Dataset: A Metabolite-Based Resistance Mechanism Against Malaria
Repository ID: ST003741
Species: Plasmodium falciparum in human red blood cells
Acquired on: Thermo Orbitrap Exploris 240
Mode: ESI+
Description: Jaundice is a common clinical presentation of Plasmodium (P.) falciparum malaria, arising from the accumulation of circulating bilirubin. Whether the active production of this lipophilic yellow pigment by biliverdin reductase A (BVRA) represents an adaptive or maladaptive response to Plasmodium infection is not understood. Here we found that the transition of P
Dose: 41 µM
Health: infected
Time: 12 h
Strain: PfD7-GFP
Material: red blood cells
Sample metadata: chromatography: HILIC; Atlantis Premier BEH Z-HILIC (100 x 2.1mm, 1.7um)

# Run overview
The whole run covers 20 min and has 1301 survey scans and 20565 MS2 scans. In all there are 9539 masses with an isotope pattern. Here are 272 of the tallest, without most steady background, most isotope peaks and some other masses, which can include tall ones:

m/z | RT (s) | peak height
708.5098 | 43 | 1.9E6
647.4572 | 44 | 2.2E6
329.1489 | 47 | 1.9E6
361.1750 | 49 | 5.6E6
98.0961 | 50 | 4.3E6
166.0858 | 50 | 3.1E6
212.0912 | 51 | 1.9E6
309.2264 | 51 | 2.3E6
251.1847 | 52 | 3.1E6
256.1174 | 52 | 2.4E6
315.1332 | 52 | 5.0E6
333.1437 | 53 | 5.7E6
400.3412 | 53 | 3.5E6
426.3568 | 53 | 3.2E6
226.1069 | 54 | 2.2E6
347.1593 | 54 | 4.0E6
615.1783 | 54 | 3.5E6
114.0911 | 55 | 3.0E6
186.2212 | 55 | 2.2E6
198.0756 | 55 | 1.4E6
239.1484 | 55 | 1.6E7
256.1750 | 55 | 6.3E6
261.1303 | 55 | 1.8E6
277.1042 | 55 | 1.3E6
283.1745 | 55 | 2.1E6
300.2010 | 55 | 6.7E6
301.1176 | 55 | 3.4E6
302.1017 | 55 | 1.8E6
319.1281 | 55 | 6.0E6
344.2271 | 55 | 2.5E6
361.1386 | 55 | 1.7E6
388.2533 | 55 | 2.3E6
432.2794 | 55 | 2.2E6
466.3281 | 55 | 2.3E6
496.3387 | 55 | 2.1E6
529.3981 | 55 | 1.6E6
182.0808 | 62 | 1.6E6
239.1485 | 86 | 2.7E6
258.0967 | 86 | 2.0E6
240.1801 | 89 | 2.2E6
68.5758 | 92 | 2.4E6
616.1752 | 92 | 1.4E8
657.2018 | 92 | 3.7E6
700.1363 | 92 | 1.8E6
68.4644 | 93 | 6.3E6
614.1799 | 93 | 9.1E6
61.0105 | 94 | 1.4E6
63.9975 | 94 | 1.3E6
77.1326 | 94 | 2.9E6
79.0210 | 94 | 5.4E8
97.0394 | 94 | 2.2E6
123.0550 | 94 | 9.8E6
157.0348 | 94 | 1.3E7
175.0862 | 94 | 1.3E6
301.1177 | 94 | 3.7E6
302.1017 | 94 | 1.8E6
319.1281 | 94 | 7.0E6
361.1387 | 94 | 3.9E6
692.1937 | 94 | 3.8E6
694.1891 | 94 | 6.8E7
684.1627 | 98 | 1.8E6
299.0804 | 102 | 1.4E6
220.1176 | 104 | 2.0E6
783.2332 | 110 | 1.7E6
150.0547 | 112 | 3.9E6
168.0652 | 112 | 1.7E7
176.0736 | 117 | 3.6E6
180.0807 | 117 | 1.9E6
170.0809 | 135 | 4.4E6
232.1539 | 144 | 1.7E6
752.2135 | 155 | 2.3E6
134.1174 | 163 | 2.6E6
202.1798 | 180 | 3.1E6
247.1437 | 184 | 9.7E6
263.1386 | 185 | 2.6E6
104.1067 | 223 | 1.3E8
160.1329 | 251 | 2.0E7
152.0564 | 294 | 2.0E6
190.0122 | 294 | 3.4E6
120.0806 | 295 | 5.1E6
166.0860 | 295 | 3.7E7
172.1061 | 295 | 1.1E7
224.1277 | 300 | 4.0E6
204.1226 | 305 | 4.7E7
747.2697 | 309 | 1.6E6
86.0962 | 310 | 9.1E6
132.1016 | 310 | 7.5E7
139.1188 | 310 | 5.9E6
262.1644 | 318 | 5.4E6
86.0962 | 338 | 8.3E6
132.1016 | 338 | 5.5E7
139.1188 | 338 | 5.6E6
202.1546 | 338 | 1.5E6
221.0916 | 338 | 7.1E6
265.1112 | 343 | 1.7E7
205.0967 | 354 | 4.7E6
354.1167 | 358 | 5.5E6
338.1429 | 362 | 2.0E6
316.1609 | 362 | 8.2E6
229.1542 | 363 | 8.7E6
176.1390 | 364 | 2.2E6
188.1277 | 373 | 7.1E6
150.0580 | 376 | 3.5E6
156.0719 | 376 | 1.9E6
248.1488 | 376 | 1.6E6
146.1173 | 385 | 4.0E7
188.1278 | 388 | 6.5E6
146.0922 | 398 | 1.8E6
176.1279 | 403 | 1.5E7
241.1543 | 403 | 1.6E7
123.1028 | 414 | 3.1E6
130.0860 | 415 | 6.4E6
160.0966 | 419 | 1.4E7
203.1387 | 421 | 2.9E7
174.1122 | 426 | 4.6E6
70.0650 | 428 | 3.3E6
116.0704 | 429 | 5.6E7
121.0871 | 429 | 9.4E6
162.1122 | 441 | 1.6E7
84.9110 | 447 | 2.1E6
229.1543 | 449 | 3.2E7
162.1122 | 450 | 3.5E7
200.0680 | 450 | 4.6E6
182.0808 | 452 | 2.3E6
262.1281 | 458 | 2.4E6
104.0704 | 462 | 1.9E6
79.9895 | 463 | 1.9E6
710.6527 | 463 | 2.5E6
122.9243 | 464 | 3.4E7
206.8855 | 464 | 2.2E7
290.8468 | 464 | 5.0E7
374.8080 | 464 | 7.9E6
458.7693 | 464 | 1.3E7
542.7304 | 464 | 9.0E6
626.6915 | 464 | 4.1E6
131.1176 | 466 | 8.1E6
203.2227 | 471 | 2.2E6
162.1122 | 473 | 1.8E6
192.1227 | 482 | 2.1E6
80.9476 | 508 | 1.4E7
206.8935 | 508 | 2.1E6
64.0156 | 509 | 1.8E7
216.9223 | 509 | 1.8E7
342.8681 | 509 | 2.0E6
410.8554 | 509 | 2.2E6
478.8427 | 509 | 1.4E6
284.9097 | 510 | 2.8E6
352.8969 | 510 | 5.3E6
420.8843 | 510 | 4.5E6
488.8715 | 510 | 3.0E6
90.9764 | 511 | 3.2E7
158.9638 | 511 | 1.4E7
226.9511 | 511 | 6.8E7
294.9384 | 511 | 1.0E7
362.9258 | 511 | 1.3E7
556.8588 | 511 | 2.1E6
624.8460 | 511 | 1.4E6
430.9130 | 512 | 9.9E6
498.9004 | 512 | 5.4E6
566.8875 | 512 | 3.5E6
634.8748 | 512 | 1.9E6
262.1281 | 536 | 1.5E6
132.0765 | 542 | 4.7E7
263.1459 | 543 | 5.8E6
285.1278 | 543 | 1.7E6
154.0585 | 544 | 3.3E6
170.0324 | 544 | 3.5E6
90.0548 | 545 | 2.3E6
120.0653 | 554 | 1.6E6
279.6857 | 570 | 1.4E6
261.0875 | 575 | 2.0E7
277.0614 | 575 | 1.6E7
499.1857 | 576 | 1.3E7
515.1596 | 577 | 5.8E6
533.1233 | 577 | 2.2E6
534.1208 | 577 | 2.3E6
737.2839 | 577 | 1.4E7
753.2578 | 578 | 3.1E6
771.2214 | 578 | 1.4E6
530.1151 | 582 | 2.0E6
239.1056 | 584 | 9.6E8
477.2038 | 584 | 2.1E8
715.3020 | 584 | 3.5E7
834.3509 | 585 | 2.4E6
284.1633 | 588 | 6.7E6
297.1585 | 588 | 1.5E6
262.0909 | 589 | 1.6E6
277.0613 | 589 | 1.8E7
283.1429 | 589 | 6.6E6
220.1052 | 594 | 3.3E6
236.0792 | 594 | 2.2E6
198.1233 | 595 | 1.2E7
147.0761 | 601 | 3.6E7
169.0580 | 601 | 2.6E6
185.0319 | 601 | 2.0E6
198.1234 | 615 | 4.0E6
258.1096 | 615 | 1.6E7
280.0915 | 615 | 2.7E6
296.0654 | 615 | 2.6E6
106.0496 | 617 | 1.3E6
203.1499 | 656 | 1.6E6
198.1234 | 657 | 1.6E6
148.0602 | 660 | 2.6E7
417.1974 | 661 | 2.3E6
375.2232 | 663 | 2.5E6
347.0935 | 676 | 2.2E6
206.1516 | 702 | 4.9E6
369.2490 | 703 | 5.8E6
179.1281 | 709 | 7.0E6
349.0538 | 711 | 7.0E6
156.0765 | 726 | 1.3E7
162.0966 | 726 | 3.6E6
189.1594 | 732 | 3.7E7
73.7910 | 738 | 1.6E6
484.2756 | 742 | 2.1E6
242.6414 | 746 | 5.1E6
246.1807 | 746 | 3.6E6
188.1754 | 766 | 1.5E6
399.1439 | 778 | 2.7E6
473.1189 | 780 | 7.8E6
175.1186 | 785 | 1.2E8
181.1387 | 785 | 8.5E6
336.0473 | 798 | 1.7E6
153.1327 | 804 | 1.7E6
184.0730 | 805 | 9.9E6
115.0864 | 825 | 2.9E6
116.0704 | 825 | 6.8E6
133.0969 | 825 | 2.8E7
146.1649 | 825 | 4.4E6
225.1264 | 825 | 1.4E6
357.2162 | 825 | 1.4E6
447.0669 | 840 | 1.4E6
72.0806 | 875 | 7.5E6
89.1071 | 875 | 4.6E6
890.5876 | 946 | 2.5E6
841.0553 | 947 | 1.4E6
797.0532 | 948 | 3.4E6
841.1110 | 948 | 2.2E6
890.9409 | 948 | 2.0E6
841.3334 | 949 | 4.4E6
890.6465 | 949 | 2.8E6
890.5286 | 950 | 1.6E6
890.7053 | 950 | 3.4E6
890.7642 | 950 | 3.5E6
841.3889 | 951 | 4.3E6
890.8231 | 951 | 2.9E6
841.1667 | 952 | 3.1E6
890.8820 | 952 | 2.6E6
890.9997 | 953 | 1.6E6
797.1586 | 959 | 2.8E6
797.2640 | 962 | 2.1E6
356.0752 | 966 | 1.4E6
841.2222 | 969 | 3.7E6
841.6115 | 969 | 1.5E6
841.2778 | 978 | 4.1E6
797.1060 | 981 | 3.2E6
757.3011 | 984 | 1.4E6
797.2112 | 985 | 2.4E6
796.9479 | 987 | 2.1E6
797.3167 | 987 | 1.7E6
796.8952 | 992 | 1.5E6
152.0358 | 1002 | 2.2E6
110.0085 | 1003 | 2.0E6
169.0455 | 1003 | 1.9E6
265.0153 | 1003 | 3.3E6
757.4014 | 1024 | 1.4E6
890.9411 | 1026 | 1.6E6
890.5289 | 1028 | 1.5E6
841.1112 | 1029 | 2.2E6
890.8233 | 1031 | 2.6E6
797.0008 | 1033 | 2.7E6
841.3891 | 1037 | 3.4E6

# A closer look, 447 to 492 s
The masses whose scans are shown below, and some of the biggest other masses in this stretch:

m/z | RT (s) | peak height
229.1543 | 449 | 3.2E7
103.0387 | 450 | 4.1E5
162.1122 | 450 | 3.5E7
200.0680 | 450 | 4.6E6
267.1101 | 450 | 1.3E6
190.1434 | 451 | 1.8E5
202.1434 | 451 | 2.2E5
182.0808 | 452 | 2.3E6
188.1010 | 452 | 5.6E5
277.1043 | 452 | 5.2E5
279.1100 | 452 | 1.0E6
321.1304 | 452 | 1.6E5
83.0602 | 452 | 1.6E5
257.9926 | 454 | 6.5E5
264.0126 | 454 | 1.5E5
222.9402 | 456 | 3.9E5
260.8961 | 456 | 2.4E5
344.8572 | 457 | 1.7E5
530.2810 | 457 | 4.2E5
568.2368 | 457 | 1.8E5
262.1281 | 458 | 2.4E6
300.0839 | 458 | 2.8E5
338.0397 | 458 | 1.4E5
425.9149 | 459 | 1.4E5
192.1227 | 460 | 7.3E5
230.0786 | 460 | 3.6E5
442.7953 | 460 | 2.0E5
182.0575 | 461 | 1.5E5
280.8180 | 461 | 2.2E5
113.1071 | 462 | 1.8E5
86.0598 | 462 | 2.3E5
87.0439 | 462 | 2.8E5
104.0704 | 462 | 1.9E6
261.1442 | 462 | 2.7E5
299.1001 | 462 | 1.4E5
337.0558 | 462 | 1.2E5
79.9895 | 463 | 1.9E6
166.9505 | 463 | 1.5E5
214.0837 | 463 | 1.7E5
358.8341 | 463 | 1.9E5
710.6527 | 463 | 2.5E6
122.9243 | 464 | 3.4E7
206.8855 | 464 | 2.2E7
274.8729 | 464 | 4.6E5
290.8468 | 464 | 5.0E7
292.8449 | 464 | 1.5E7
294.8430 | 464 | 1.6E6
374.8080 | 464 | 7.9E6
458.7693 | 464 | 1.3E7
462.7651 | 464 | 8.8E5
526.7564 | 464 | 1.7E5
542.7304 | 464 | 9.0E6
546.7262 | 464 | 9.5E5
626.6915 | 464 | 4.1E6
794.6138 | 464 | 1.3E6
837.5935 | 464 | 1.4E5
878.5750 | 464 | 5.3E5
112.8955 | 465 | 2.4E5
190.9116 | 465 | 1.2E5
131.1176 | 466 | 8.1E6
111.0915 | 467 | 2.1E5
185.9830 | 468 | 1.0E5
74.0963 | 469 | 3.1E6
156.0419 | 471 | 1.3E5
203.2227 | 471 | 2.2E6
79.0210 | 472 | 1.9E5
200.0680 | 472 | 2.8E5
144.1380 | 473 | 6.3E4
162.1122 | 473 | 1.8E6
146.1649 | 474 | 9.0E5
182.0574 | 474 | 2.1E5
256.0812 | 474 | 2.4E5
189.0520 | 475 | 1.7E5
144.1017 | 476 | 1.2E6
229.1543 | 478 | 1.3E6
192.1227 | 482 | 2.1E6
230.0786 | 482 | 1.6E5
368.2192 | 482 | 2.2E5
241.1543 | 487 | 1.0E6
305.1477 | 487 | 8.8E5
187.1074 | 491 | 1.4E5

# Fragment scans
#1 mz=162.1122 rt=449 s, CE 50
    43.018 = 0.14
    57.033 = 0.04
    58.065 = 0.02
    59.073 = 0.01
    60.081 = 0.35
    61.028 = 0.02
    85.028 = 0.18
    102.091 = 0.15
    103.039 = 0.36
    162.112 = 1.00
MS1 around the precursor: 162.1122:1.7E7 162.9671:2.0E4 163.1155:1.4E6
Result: Composition C7H16NO3+; not identified further. (p = 1.00). Likely class: Organonitrogen compounds.
Peak assignments:
162.112: C7H16NO3+ (precursor)
103.039: C4H7O3+ (loss of C3H9N)
102.091: C5H12NO+ (loss of C2H4O2)
85.028: C4H5O2+
61.028: C2H5O2+ (loss of C5H11NO)
60.081: C3H10N+ (loss of C4H6O3)
58.065: C3H8N+ (loss of C4H8O3)
57.033: C3H5O+ (loss of C4H11NO2)
43.018: C2H3O+ (loss of C5H13NO2)

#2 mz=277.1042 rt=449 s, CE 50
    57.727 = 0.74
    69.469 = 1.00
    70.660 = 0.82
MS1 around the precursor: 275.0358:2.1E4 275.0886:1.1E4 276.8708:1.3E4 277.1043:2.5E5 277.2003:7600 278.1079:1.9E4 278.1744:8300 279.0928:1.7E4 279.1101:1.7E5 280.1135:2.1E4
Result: Composition C10H22KO6+; not identified further. Another ion of the same compound would help confirm this. Some main peaks are unassigned, so the spectrum may be mixed.

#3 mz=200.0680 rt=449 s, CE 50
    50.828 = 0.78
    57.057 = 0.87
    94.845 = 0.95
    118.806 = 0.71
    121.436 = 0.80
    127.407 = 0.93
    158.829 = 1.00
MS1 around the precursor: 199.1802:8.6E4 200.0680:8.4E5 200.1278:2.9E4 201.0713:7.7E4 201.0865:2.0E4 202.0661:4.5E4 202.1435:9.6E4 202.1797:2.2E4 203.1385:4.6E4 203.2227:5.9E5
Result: Composition C7H15KNO3+; not identified further. Another ion of the same compound would help confirm this. Some main peaks are unassigned, so the spectrum may be mixed.

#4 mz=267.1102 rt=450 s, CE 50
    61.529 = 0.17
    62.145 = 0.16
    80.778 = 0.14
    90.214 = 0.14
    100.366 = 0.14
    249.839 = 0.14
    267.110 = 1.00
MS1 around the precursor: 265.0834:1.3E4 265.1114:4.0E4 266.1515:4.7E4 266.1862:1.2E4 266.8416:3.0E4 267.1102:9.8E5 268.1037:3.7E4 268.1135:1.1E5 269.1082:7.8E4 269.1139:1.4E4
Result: Composition C11H20KN2O3+; not identified further. Another ion of the same compound would help confirm this.

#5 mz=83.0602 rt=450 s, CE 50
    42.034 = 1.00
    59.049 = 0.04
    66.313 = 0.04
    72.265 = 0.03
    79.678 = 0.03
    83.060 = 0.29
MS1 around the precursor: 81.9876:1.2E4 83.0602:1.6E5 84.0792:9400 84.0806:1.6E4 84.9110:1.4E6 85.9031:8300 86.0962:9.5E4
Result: Composition C4H7N2+; not identified further. (p = 0.99).
Peak assignments:
83.060: C4H7N2+ (precursor)
42.034: C2H4N+ (loss of C2H3N)

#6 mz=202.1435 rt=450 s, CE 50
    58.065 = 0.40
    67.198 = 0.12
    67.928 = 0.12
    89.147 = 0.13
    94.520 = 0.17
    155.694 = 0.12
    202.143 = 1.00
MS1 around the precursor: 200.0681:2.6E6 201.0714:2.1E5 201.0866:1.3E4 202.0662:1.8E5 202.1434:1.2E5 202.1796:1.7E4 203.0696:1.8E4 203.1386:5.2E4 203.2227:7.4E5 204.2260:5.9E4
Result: Composition C10H20NO3+; not identified further. A better scan would help confirm this. The spectrum may be mixed.

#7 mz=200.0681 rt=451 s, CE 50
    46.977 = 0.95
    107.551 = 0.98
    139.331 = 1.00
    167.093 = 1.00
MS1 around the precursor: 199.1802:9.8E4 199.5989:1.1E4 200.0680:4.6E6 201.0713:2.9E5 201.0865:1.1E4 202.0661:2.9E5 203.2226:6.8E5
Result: Composition C7H15KNO3+; not identified further. Another ion of the same compound would help confirm this. Some main peaks are unassigned, so the spectrum may be mixed.

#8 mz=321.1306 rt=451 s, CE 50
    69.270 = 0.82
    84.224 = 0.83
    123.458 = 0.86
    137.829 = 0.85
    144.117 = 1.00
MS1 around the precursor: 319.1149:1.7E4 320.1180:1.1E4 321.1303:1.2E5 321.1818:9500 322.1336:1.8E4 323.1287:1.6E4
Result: Composition C12H26KO7+; not identified further. Another ion of the same compound would help confirm this. Some main peaks are unassigned, so the spectrum may be mixed.

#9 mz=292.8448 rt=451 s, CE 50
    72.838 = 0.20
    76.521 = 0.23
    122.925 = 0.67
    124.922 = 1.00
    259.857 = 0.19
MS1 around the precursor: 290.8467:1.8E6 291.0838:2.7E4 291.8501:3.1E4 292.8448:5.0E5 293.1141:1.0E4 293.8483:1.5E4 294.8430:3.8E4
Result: Reads as inorganic or metal-containing ion. (p = 0.80)

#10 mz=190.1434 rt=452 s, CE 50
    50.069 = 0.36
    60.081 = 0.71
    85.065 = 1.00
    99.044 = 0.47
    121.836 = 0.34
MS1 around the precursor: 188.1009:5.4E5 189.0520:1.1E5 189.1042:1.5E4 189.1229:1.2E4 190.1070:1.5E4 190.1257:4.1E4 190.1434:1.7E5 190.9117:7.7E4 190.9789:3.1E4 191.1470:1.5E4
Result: Composition C9H20NO3+; not identified further. (p = 0.99).
Peak assignments:
99.044: C5H7O2+
85.065: C5H9O+ (loss of C4H11NO2)
60.081: C3H10N+ (loss of C6H10O3)

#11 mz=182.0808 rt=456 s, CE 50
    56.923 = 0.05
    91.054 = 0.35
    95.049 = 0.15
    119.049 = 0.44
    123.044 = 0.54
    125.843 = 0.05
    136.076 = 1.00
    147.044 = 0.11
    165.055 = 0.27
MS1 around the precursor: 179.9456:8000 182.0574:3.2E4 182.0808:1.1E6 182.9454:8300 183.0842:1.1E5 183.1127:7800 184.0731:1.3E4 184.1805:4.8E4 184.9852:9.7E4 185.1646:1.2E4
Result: C9H11NO3, seen as [M+H]+. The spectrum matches Tyrosine, NC(Cc1ccc(O)cc1)C(=O)O (MSI level 2). (Organic acids and derivatives / Carboxylic acids and derivatives).
Peak assignments:
165.055: C9H9O3+ (loss of NH3)
147.044: C9H7O2+ (loss of H2O + NH3)
136.076: C8H10NO+ (loss of CH2O2)
123.044: C7H7O2+ (loss of C2H5NO)
119.049: C8H7O+ (loss of CH5NO2)
95.049: C6H7O+ (loss of C3H5NO2)
91.054: C7H7+ (loss of C2H5NO3)

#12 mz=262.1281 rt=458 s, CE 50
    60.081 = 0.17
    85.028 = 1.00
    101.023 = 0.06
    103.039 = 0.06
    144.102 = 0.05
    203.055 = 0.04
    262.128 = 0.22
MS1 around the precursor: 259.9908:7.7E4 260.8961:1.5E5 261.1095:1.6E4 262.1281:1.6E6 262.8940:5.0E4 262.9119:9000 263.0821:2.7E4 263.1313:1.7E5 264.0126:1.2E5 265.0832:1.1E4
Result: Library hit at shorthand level: CAR 4:1;O2 | C11H19NO6 | [M+H]+. The places of the oxygens and of any double bond are not determined. Class: acylcarnitine.
Peak assignments:
262.128: C11H20NO6+ (precursor)
203.055: C8H11O6+ (loss of C3H9N)
144.102: C7H14NO2+ (loss of C4H6O4)
103.039: C4H7O3+ (loss of C7H13NO3)
101.023: C4H5O3+ (loss of C7H15NO3)
85.028: C4H5O2+ (loss of C7H15NO4)
60.081: C3H10N+

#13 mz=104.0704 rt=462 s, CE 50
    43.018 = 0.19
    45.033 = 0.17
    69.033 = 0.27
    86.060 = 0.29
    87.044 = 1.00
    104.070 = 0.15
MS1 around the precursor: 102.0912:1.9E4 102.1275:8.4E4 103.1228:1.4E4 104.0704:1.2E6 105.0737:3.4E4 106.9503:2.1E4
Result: Neutral formula C4H9NO2 ([M+H]+); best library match gamma-Aminobutyric acid, SMILES NCCCC(=O)O. (Carboxylic acids and derivatives).
Peak assignments:
104.070: C4H10NO2+ (precursor)
87.044: C4H7O2+ (loss of NH3)
86.060: C4H8NO+ (loss of H2O)
69.033: C4H5O+ (loss of H2O + NH3)
45.033: C2H5O+ (loss of C2H5NO)
43.018: C2H3O+ (loss of C2H7NO)

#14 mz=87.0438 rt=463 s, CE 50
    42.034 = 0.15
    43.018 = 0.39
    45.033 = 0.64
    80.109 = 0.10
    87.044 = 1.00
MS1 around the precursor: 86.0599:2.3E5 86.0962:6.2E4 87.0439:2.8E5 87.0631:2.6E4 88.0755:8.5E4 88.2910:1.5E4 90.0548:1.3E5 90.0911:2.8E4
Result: Comes out with scan 13, and together they fit one molecule, C4H9NO2, as [M+H]+ there and [M+H-NH3]+ here. So this ion is probably C4H7O2+.
Peak assignments:
87.044: C4H7O2+ (precursor)
45.033: C2H5O+ (loss of C2H2O)
43.018: C2H3O+ (loss of C2H4O)

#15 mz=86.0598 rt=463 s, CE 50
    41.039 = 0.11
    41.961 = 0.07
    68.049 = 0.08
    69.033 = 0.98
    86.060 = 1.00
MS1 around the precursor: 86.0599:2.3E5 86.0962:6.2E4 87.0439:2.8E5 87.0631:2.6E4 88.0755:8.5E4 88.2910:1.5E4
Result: Appears at about the same time as scan 13, and the two masses fit one molecule, C4H9NO2, as [M+H]+ there and [M+H-H2O]+ here. That would make the ion C4H8NO+.
Peak assignments:
86.060: C4H8NO+ (precursor)
69.033: C4H5O+ (loss of NH3)
68.049: C4H6N+ (loss of H2O)
41.039: C3H5+ (loss of CH3NO)

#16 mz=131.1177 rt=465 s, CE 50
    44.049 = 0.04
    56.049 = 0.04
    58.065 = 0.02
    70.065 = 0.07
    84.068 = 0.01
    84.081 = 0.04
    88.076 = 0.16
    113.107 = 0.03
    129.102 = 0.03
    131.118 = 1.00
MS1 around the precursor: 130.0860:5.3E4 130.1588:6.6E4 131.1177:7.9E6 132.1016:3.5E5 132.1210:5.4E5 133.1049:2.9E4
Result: [M+H]+ of 1-Piperazineethanol (C6H14N2O); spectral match. OCCN1CCNCC1.
Peak assignments:
131.118: C6H15N2O+ (precursor)
113.107: C6H13N2+ (loss of H2O)
88.076: C4H10NO+ (loss of C2H5N)
84.081: C5H10N+ (loss of CH5NO)
70.065: C4H8N+ (loss of C2H7NO)
58.065: C3H8N+ (loss of C3H7NO)
56.049: C3H6N+ (loss of C3H9NO)
44.049: C2H6N+ (loss of C4H9NO)

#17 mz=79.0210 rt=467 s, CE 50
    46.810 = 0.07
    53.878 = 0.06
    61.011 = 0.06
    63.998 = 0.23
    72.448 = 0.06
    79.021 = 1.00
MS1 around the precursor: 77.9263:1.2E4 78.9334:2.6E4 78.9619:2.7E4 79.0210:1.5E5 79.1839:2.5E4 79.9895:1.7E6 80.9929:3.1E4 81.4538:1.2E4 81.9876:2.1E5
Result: C2H6OS, seen as [M+H]+; assigned to Dimethyl sulfoxide, C[S+](C)[O-]. (p = 0.90).
Ranked candidates for C2H6OS [M+H]+:
0.90 Dimethyl sulfoxide, C[S+](C)[O-]
0.10 none of these
Peak assignments:
79.021: C2H7OS+ (precursor)
61.011: C2H5S+ (loss of H2O)

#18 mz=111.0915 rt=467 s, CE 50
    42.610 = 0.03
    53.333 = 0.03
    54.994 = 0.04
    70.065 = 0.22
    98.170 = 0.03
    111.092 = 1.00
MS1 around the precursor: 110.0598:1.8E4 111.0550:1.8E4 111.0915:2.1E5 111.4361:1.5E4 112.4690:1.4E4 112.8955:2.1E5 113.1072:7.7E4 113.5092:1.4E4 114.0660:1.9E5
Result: Composition C6H11N2+; not identified further. A better scan would help confirm this. (p = 0.97).
Peak assignments:
111.092: C6H11N2+ (precursor)
70.065: C4H8N+ (loss of C2H3N)

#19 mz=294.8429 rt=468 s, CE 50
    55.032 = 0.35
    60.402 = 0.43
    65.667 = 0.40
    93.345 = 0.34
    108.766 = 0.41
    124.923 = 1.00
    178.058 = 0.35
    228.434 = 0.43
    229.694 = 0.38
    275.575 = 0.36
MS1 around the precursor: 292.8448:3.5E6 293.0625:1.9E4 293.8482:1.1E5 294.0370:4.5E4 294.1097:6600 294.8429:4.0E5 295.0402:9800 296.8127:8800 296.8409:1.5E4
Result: Reads as inorganic or metal-containing ion. A better scan would help confirm this. (p = 0.78)

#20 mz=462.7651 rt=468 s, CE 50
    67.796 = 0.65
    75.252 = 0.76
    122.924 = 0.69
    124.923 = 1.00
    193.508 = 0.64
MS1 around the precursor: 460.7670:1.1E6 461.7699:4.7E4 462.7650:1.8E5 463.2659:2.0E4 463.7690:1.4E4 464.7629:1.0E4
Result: Reads as inorganic or metal-containing ion. A better scan would help confirm this. (p = 0.78)

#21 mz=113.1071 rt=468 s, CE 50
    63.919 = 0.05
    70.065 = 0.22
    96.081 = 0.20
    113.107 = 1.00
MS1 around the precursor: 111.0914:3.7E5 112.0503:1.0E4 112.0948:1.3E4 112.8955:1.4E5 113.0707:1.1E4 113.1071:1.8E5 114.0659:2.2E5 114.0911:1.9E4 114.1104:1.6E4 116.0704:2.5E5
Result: Likely formula C6H12N2 ([M+H]+, ion C6H13N2+). (p = 0.74).
Peak assignments:
113.107: C6H13N2+ (precursor)
96.081: C6H10N+ (loss of NH3)
70.065: C4H8N+ (loss of C2H5N)

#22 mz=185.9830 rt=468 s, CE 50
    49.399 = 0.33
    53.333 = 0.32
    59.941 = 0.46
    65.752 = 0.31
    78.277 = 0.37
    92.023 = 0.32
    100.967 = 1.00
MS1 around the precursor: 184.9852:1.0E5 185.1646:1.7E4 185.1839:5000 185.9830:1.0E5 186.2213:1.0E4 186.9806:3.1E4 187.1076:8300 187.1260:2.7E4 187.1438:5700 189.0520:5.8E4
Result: Reads as inorganic or metal-containing ion. A better scan would help confirm this. (p = 0.78)

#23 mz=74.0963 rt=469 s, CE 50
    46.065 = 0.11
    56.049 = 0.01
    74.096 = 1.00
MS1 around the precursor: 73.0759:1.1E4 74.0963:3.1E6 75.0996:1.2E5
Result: Composition C4H12N+; not identified further. (p = 1.00). Likely class: Organonitrogen compounds. Possibly formed in the source.
Peak assignments:
74.096: C4H12N+ (precursor)
46.065: C2H8N+ (loss of C2H4)

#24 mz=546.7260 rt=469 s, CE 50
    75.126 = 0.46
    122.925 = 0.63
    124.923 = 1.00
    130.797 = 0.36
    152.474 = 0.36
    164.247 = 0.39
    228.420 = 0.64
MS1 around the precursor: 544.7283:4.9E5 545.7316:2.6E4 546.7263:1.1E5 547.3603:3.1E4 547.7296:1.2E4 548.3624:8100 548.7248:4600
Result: Reads as inorganic or metal-containing ion. A better scan would help confirm this. (p = 0.78)

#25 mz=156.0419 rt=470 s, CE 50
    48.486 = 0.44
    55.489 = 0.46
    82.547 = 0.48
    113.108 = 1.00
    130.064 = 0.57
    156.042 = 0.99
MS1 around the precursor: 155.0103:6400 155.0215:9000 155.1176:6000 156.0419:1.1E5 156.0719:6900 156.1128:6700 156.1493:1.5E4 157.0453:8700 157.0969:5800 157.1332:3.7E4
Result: Composition C5H11KNO2+; not identified further. Another ion of the same compound would help confirm this. Some main peaks are unassigned, so the spectrum may be mixed.

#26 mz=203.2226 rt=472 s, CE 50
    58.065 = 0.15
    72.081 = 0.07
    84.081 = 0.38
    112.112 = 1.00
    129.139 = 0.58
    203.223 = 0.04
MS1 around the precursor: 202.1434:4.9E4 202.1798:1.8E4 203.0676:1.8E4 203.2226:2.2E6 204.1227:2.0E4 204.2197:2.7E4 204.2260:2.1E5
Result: [M+H]+, C10H26N4, C(CN)CNCCCCNCCCN, Spermine [level 2]. Class: Organic nitrogen compounds / Organonitrogen compounds.
Peak assignments:
203.223: C10H27N4+ (precursor)
129.139: C7H17N2+ (*CCCCNCCCN)
84.081: C5H10N+
72.081: C4H10N+ (loss of C6H17N3)
58.065: C3H8N+ (loss of C7H19N3)

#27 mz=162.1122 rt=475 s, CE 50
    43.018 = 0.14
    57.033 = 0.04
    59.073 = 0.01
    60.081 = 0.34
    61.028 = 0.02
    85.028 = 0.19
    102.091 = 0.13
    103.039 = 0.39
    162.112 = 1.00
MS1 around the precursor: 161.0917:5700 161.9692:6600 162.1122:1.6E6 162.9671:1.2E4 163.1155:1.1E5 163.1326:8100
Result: Composition C7H16NO3+; not identified further. (p = 1.00). Likely class: Organonitrogen compounds.
Peak assignments:
162.112: C7H16NO3+ (precursor)
103.039: C4H7O3+ (loss of C3H9N)
102.091: C5H12NO+ (loss of C2H4O2)
85.028: C4H5O2+
61.028: C2H5O2+ (loss of C5H11NO)
60.081: C3H10N+ (loss of C4H6O3)
57.033: C3H5O+ (loss of C4H11NO2)
43.018: C2H3O+ (loss of C5H13NO2)

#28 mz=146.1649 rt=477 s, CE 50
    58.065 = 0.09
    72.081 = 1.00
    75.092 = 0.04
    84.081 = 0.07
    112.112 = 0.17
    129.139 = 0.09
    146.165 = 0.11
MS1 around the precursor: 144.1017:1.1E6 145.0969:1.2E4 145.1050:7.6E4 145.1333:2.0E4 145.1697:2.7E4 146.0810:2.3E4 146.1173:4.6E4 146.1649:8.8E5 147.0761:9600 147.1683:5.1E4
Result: Level 2: spermidine | C7H19N3 | [M+H]+ | NCCCCNCCCN. Compound class: Organic nitrogen compounds > Organonitrogen compounds.
Peak assignments:
146.165: C7H20N3+ (precursor)
129.139: C7H17N2+ (loss of NH3)
75.092: C3H11N2+ (loss of C4H9N)
72.081: C4H10N+ (*CCCCN)
58.065: C3H8N+ (loss of C4H12N2)

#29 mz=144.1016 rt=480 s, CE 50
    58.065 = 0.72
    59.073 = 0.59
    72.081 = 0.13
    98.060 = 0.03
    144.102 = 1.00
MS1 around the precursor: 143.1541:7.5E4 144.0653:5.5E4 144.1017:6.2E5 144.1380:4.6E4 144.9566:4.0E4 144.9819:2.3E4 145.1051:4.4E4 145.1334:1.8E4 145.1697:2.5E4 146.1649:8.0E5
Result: Composition C7H14NO2+; not identified further. Possibly formed in the source. (p = 1.00).
Peak assignments:
144.102: C7H14NO2+ (precursor)
72.081: C4H10N+ (loss of C3H4O2)
58.065: C3H8N+ (loss of C4H6O2)

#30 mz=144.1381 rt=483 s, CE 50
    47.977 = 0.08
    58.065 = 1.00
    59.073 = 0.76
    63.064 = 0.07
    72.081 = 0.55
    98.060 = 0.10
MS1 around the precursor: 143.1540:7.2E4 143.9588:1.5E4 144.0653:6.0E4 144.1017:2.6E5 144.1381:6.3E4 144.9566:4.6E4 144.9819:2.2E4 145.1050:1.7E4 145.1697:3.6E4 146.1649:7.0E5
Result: Composition C8H18NO+; not identified further. (p = 1.00).
Ranked candidates for C8H18NO [M]+:
0.07 Butyro-betaine, CCCC(=O)C[N+](C)(C)C
0.03 CC(=O)C(C)C[N+](C)(C)C (in silico)
0.03 CCC(=O)C(C)[N+](C)(C)C (in silico)
0.87 none of these
Peak assignments:
72.081: C4H10N+ (loss of C4H8O)
58.065: C3H8N+ (loss of C5H10O)

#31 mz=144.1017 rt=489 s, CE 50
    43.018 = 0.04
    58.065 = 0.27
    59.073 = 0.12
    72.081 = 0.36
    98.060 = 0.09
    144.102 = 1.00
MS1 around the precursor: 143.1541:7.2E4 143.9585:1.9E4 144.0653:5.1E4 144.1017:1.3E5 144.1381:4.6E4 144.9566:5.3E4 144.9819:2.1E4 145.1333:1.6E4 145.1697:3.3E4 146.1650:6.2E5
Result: Composition C7H14NO2+; not identified further. (p = 1.00).
Ranked candidates for C7H14NO2 [M]+:
0.08 trimethyl-(2-oxooxolan-3-yl)azanium, C[N+](C)(C)C1CCOC1=O
0.04 trimethyl(prop-2-enoyloxymethyl)azanium, C=CC(=O)OC[N+](C)(C)C
0.04 (2-ethenoxy-2-oxoethyl)-trimethylazanium, C=COC(=O)C[N+](C)(C)C
0.84 none of these
Peak assignments:
144.102: C7H14NO2+ (precursor)
98.060: C5H8NO+ (loss of C2H6O)
72.081: C4H10N+ (loss of C3H4O2)
58.065: C3H8N+ (loss of C4H6O2)
43.018: C2H3O+ (loss of C5H11NO)

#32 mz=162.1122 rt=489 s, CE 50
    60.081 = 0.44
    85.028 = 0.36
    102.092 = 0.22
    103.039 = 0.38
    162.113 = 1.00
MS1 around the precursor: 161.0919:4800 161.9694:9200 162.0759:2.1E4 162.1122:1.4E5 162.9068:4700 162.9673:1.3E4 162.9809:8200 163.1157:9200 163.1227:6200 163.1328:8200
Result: Composition C7H16NO3+; not identified further. (p = 1.00). Likely class: Organonitrogen compounds.
Peak assignments:
162.113: C7H16NO3+ (precursor)
103.039: C4H7O3+ (loss of C3H9N)
102.092: C5H12NO+ (loss of C2H4O2)
85.028: C4H5O2+
60.081: C3H10N+ (loss of C4H6O3)

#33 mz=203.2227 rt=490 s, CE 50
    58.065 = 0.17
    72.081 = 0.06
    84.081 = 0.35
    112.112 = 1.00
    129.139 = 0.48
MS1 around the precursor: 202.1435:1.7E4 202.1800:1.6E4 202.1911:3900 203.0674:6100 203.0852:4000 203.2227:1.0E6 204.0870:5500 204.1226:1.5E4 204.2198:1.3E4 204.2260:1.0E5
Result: Putatively Spermine (C10H26N4, [M+H]+): NCCCNCCCCNCCCN. Belongs to Organic nitrogen compounds / Organonitrogen compounds.
Peak assignments:
129.139: C7H17N2+ (*CCCCNCCCN)
84.081: C5H10N+
72.081: C4H10N+ (loss of C6H17N3)
58.065: C3H8N+ (loss of C7H19N3)

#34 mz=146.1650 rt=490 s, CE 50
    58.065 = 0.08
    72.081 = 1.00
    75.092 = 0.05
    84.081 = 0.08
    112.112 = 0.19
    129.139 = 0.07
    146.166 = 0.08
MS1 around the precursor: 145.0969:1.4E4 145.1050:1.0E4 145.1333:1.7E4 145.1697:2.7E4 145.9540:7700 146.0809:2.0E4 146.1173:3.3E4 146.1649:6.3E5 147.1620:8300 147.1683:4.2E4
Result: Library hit: spermidine; C7H19N3; [M+H]+; NCCCCNCCCN. Class: Organic nitrogen compounds / Organonitrogen compounds.
Peak assignments:
146.166: C7H20N3+ (precursor)
129.139: C7H17N2+ (loss of NH3)
75.092: C3H11N2+ (loss of C4H9N)
72.081: C4H10N+ (*CCCCN)
58.065: C3H8N+ (loss of C4H12N2)

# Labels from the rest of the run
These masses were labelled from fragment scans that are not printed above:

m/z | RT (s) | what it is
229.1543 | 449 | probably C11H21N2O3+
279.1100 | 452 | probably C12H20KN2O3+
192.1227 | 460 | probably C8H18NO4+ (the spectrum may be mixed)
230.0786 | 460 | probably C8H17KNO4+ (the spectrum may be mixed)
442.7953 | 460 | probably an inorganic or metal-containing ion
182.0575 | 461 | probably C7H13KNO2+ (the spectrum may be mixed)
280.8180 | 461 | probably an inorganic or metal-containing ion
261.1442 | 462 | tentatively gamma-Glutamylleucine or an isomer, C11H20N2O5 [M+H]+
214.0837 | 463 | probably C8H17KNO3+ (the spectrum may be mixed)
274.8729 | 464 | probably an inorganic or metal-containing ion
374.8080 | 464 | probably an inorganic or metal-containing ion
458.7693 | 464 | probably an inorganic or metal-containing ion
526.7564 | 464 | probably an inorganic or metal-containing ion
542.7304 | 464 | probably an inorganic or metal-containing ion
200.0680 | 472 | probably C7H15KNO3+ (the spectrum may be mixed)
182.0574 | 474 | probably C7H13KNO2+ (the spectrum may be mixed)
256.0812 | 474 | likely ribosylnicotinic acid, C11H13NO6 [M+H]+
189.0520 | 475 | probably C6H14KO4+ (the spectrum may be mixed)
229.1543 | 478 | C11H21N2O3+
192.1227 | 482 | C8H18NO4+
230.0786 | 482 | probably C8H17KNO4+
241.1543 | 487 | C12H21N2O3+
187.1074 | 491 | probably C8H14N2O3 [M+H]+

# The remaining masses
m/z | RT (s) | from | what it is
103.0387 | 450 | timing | probably an in-source fragment of the molecule that gives 162.1122 (C7H16NO3+)
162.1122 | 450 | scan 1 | C7H16NO3+
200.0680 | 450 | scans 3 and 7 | probably C7H15KNO3+ (the spectrum may be mixed)
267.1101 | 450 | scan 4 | probably C11H20KN2O3+
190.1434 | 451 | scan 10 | C9H20NO3+
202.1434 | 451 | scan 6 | probably C10H20NO3+ (the spectrum may be mixed)
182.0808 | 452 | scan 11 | putatively Tyrosine, C9H11NO3 [M+H]+
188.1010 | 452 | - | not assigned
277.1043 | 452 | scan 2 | probably C10H22KO6+ (the spectrum may be mixed)
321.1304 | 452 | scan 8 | probably C12H26KO7+ (the spectrum may be mixed)
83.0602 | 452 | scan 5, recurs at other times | C4H7N2+ (perhaps background, or a peak's tail)
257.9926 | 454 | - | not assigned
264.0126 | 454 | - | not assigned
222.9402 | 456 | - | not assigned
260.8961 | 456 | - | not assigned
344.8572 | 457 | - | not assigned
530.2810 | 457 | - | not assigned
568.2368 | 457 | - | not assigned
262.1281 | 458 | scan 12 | putatively CAR 4:1;O2, C11H19NO6 [M+H]+
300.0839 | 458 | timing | probably [M+K]+ of the molecule that gives 262.1281 (putatively CAR 4:1;O2)
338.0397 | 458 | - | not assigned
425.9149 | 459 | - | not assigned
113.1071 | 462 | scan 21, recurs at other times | probably C6H12N2 [M+H]+ (perhaps background, or a peak's tail)
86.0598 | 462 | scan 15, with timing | probably [M+H-H2O]+ of the molecule that gives 104.0704 (putatively gamma-Aminobutyric acid)
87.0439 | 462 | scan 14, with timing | probably [M+H-NH3]+ of the molecule that gives 104.0704 (putatively gamma-Aminobutyric acid)
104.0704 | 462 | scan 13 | putatively gamma-Aminobutyric acid, C4H9NO2 [M+H]+
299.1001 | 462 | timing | probably [M+K]+ of the molecule that gives 261.1442 (tentatively gamma-Glutamylleucine or an isomer)
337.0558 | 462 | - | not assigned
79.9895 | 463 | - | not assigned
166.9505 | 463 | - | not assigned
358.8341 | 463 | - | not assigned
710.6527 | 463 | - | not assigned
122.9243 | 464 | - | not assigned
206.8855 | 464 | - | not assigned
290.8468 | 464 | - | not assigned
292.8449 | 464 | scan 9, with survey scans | probably an isotope peak of 290.8468
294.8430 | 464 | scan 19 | probably an inorganic or metal-containing ion
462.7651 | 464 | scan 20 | probably an inorganic or metal-containing ion
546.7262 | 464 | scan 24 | probably an inorganic or metal-containing ion
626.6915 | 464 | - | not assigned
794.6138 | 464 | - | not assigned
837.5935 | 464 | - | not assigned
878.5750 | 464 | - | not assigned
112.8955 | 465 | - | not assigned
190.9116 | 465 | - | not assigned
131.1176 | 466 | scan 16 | putatively 1-Piperazineethanol, C6H14N2O [M+H]+, usually a lab contaminant
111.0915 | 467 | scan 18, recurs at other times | probably C6H11N2+ (perhaps background, or a peak's tail)
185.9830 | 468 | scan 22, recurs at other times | probably an inorganic or metal-containing ion (perhaps background, or a peak's tail)
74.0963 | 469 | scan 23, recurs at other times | C4H12N+ (perhaps background, or a peak's tail)
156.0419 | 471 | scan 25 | probably C5H11KNO2+ (the spectrum may be mixed)
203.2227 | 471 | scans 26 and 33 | putatively Spermine, C10H26N4 [M+H]+
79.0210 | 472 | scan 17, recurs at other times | Dimethyl sulfoxide, C2H6OS [M+H]+, usually a lab contaminant (perhaps background, or a peak's tail)
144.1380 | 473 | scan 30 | C8H18NO+
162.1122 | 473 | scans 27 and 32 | C7H16NO3+
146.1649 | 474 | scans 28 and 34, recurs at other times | putatively spermidine, C7H19N3 [M+H]+ (perhaps background, or a peak's tail)
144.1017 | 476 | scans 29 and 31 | C7H14NO2+
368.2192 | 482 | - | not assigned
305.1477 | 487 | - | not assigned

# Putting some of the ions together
- At 458 s, 2 masses probably come from one molecule, putatively CAR 4:1;O2 (C11H19NO6): 262.1281 [M+H]+ and 300.0839 [M+K]+.
- At 462 s, 3 masses probably come from one molecule, putatively gamma-Aminobutyric acid (C4H9NO2): 104.0704 [M+H]+, 86.0598 [M+H-H2O]+ and 87.0439 [M+H-NH3]+.
- At 462 s, 2 masses probably come from one molecule, tentatively gamma-Glutamylleucine or an isomer (C11H20N2O5): 261.1442 [M+H]+ and 299.1001 [M+K]+.